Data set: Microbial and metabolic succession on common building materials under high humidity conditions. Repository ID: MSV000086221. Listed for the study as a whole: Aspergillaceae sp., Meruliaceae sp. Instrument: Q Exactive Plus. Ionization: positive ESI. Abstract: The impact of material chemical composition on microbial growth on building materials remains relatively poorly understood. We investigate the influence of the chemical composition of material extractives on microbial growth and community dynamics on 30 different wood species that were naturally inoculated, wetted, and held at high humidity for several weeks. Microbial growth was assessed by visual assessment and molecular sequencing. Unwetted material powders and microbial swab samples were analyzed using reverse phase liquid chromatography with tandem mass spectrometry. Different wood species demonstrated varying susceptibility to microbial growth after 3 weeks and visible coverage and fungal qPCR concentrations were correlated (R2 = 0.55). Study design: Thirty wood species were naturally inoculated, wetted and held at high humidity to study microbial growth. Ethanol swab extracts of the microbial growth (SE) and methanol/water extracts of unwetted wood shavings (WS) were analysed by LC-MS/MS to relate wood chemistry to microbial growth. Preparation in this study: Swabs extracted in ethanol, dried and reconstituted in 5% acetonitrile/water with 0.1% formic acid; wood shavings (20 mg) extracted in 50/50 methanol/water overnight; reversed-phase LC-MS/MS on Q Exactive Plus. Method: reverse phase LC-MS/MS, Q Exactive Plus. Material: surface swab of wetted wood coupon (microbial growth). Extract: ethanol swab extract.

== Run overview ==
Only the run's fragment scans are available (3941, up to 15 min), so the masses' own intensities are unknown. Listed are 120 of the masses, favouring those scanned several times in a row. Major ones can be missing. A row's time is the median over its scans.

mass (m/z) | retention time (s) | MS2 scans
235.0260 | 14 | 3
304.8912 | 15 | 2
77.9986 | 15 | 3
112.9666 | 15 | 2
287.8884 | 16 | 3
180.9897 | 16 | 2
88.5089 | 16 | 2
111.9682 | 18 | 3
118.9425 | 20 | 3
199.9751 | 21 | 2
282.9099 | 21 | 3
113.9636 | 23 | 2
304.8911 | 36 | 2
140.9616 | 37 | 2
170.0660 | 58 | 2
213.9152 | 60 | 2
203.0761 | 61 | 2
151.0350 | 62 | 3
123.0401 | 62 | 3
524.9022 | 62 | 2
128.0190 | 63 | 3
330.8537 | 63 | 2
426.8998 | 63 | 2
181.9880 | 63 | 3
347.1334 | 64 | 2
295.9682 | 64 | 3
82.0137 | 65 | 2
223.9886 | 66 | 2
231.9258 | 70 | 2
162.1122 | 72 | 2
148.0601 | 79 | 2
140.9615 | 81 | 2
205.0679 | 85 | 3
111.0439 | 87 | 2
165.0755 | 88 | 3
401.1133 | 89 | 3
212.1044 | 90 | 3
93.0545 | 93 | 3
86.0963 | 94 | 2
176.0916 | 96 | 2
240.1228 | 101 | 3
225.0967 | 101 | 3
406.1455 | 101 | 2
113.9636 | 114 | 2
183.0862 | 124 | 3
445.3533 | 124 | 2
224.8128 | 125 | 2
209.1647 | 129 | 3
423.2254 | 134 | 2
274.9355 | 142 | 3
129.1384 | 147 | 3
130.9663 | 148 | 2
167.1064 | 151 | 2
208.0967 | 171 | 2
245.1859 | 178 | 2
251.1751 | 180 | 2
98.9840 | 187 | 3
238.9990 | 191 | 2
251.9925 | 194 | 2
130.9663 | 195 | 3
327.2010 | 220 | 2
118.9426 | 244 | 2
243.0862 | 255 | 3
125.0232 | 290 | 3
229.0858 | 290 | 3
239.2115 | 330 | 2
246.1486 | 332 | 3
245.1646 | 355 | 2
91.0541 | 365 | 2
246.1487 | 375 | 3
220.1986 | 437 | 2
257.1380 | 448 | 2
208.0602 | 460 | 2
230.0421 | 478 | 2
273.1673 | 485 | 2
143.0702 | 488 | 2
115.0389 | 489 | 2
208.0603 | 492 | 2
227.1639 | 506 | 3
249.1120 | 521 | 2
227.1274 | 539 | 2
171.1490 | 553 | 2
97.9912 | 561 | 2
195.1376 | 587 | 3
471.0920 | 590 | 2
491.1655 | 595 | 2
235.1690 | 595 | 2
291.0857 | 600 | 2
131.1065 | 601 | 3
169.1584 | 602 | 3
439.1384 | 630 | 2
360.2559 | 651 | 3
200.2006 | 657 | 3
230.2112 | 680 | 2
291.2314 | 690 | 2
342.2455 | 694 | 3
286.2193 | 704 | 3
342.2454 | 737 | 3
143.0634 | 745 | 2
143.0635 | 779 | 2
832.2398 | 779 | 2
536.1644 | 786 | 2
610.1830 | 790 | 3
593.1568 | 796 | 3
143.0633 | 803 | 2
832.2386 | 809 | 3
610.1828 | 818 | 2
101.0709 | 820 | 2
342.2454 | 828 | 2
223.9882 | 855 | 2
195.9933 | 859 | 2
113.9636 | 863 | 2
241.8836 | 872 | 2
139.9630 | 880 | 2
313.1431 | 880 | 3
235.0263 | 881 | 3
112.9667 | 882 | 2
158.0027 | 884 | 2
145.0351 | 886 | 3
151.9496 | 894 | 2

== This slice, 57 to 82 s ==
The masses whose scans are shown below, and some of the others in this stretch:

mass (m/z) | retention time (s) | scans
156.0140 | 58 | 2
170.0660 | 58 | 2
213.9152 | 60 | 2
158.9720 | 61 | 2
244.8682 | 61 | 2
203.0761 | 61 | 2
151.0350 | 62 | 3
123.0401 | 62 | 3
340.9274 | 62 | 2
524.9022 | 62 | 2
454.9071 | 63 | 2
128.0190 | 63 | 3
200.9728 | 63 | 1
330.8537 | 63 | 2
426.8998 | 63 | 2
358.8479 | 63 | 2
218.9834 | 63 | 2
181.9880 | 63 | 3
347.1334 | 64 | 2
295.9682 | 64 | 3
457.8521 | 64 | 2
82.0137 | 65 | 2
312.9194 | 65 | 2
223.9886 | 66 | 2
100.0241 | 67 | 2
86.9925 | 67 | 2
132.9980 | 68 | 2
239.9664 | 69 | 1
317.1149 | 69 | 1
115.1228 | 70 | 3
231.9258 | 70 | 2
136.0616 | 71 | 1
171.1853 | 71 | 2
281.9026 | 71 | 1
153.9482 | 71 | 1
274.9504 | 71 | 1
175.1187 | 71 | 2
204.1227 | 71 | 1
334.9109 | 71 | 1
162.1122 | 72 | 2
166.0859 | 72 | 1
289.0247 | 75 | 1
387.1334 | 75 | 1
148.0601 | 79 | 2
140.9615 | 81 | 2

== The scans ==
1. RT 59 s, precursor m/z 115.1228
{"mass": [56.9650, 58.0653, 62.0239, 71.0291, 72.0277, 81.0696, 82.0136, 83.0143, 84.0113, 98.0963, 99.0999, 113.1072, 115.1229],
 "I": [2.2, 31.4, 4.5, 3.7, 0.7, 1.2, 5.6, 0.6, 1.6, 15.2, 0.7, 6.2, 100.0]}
The ion is C6H15N2+. (p = 1.00).
Peaks:
- m/z 58.0653 C3H8N+ (C3H7N lost)
- m/z 98.0963 C6H12N+ (NH3 lost)
- m/z 115.1229 precursor

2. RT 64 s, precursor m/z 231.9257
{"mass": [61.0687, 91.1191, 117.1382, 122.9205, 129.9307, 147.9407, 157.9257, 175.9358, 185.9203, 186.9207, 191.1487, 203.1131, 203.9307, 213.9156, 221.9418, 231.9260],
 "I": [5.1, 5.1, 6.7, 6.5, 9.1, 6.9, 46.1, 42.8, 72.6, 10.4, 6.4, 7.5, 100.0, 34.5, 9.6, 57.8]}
Tentative composition C4H4NNaO3PS2+. (p = 0.88)

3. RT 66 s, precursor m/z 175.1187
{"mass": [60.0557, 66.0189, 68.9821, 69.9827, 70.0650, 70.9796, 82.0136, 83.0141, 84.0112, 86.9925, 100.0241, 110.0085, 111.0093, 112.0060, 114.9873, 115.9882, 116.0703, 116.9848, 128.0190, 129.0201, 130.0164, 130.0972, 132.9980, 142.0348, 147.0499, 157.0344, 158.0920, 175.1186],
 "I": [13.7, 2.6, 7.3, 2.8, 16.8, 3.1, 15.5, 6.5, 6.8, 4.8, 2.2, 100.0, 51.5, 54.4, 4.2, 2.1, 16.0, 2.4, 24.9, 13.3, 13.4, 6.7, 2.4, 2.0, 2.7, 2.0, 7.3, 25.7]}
The ion is C6H15N4O2+. A better scan would help confirm this. Much of the strong signal is not assigned to this ion.

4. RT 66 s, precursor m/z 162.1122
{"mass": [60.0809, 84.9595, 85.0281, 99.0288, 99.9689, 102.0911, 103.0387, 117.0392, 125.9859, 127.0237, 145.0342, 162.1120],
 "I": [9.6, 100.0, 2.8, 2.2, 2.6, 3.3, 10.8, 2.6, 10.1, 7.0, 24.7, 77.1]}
The ion is C7H16NO3+. Much of the strong signal is not assigned to this ion.

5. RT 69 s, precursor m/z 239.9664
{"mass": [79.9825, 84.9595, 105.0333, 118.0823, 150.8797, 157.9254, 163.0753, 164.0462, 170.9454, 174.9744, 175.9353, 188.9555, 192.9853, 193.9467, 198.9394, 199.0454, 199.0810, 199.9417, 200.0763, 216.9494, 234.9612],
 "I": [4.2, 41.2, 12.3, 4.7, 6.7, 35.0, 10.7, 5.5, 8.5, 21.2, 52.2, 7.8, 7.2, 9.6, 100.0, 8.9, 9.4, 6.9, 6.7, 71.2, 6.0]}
Reads as inorganic or metal-containing ion. A better scan would help confirm this. (p = 0.78)

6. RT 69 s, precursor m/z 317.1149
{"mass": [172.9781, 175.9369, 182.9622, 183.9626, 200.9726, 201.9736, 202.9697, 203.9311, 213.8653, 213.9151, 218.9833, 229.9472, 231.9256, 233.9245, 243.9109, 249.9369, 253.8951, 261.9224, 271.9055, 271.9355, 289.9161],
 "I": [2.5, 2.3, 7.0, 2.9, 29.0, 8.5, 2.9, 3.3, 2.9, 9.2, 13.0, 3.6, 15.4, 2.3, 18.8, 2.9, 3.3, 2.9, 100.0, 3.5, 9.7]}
Tentative composition C16H22KO4+. This ion alone may not settle the call. Much of the strong signal is not assigned to this ion.

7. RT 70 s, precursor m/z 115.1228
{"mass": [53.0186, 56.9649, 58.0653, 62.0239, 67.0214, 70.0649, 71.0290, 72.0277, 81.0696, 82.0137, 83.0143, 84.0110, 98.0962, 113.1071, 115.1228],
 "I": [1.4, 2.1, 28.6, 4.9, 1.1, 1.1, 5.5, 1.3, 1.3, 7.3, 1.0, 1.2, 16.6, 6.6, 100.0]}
The ion is C6H15N2+. (p = 1.00).
Peaks:
- m/z 58.0653 C3H8N+ (C3H7N lost)
- m/z 98.0962 C6H12N+ (NH3 lost)
- m/z 115.1228 precursor

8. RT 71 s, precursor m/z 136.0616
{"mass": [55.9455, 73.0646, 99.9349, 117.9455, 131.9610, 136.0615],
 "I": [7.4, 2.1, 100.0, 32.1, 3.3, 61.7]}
The ion is C5H6N5+. Much of the strong signal is not assigned to this ion.

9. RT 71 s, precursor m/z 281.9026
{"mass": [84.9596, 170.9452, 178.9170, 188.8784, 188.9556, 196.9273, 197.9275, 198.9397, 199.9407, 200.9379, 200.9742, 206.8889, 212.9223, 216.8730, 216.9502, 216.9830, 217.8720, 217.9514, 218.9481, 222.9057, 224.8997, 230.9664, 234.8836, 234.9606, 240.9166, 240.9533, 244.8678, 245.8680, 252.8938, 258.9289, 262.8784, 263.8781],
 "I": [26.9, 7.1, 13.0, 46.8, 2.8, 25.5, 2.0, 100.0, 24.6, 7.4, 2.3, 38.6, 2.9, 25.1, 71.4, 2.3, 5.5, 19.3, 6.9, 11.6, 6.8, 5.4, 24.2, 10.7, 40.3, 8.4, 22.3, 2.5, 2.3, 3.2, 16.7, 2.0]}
Reads as inorganic or metal-containing ion. (p = 0.65)

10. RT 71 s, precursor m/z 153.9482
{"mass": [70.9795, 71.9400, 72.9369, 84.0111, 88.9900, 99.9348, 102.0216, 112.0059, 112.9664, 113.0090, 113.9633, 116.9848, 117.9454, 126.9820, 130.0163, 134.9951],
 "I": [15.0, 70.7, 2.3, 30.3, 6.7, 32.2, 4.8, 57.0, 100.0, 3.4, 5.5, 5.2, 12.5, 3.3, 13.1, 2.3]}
Reads as inorganic or metal-containing ion. A better scan would help confirm this. (p = 0.78)

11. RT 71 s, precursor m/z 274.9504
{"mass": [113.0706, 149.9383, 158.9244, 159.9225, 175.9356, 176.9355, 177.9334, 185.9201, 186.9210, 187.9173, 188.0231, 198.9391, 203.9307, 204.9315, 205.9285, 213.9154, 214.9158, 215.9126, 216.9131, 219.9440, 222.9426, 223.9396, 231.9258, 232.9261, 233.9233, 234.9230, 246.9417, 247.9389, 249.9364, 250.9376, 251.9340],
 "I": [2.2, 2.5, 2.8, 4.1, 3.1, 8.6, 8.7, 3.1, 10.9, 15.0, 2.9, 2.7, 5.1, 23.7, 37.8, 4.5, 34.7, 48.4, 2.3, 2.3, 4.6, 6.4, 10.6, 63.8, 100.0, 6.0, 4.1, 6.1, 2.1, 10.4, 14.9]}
Reads as inorganic or metal-containing ion. (p = 0.80)

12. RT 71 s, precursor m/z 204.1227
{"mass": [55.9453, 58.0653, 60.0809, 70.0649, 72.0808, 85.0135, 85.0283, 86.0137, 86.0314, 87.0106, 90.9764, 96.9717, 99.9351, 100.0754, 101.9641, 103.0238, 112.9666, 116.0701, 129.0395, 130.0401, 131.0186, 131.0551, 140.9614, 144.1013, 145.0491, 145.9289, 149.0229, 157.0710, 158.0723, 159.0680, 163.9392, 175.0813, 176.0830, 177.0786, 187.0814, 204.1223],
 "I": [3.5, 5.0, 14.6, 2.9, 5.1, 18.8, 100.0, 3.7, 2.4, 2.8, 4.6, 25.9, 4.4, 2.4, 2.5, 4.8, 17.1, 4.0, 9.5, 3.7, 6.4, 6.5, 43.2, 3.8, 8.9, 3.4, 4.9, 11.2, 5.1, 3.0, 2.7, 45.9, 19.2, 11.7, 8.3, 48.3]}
The ion is C9H18NO4+.

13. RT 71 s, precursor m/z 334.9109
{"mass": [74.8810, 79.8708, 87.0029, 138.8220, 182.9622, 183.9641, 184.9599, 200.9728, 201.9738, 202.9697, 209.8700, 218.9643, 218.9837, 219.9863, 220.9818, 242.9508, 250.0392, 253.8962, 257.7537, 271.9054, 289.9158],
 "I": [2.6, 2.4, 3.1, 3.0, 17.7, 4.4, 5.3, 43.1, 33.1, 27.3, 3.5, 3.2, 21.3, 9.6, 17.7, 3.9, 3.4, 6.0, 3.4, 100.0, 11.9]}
Reads as inorganic or metal-containing ion. (p = 0.80)

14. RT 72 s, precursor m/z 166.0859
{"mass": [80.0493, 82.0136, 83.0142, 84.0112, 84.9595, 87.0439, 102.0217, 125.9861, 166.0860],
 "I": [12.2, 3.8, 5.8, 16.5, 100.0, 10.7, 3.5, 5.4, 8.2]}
Ion C9H12NO2+, likely [M+H]+ of C9H11NO2; structure open. Much of the strong signal is not assigned to this ion.

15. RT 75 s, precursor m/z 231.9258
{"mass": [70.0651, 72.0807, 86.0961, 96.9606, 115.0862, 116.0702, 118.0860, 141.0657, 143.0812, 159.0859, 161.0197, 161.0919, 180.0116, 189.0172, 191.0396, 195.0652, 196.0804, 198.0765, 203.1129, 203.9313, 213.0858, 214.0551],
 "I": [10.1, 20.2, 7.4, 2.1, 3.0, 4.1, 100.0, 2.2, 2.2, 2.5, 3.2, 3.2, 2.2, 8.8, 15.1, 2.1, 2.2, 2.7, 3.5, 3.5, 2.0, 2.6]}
Tentative composition C4H4NNaO3PS2+. A better scan would help confirm this. Much of the strong signal is not assigned to this ion.

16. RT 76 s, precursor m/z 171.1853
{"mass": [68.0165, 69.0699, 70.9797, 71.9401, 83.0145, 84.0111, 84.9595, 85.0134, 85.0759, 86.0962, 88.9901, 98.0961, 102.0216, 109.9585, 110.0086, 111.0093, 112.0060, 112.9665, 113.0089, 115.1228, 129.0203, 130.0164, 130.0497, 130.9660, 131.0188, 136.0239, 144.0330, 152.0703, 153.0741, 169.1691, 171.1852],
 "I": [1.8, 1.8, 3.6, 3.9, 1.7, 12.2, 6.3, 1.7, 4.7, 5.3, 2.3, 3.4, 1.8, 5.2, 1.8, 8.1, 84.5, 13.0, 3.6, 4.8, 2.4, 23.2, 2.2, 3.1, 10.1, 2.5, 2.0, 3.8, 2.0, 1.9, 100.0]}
Small ions: 115.1228 C6H15N2+, 86.0962 C5H12N+, 85.0759 C4H9N2+.

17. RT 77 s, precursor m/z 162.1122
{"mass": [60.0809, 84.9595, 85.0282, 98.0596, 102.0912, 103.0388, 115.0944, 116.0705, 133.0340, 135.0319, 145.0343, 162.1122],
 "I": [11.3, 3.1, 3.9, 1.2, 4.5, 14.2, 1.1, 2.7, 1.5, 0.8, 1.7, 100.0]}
The ion is C7H16NO3+. (p = 1.00).
Peaks:
- m/z 60.0809 C3H10N+
- m/z 85.0282 C4H5O2+
- m/z 98.0596 C5H8NO+
- m/z 102.0912 C5H12NO+ (C2H4O2 lost)
- m/z 103.0388 C4H7O3+ (C3H9N lost)
- m/z 116.0705 C5H10NO2+ (C2H6O lost)
- m/z 162.1122 precursor

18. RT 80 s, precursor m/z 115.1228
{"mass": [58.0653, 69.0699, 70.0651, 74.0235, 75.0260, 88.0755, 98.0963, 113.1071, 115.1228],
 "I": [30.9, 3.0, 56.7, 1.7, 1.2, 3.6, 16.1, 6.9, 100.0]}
The ion is C6H15N2+. (p = 1.00).
Peaks:
- m/z 58.0653 C3H8N+ (C3H7N lost)
- m/z 69.0699 C5H9+ (CH6N2 lost)
- m/z 70.0651 C4H8N+ (C2H7N lost)
- m/z 98.0963 C6H12N+ (NH3 lost)
- m/z 115.1228 precursor

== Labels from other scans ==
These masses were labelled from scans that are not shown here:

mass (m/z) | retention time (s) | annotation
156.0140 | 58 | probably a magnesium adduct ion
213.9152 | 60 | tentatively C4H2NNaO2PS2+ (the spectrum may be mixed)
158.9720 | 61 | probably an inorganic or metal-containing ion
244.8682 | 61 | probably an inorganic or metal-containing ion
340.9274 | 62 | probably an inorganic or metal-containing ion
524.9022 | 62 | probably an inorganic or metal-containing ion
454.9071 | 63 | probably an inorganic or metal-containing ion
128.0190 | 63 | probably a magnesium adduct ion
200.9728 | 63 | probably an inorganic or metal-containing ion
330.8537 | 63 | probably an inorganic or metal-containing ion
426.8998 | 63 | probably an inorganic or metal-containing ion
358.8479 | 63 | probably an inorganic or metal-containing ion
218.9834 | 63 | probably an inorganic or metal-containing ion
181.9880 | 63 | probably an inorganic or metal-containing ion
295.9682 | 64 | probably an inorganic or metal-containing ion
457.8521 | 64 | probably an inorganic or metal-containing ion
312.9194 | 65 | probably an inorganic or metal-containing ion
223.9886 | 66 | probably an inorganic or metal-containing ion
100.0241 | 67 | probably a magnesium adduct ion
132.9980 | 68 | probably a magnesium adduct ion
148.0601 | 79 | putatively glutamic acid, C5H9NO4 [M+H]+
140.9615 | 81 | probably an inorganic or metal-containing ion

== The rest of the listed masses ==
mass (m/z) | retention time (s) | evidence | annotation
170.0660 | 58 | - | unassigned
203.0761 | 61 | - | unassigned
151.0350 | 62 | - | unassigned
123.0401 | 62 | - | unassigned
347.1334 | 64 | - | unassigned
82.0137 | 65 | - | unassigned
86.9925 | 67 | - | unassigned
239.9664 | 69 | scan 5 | probably an inorganic or metal-containing ion
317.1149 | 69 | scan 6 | tentatively C16H22KO4+ (the spectrum may be mixed)
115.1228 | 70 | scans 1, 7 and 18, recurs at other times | C6H15N2+ (perhaps background, or a peak's tail)
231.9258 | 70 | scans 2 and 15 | tentatively C4H4NNaO3PS2+
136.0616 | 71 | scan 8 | probably C5H6N5+ (the spectrum may be mixed)
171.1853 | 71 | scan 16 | unassigned
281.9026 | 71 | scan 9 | probably an inorganic or metal-containing ion
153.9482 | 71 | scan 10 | probably an inorganic or metal-containing ion
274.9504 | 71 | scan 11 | probably an inorganic or metal-containing ion
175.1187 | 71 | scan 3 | probably C6H15N4O2+ (the spectrum may be mixed)
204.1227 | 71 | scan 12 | probably C9H18NO4+
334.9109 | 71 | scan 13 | probably an inorganic or metal-containing ion
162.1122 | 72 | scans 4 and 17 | probably C7H16NO3+ (the spectrum may be mixed)
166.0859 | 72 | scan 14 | probably C9H11NO2 [M+H]+ (the spectrum may be mixed)
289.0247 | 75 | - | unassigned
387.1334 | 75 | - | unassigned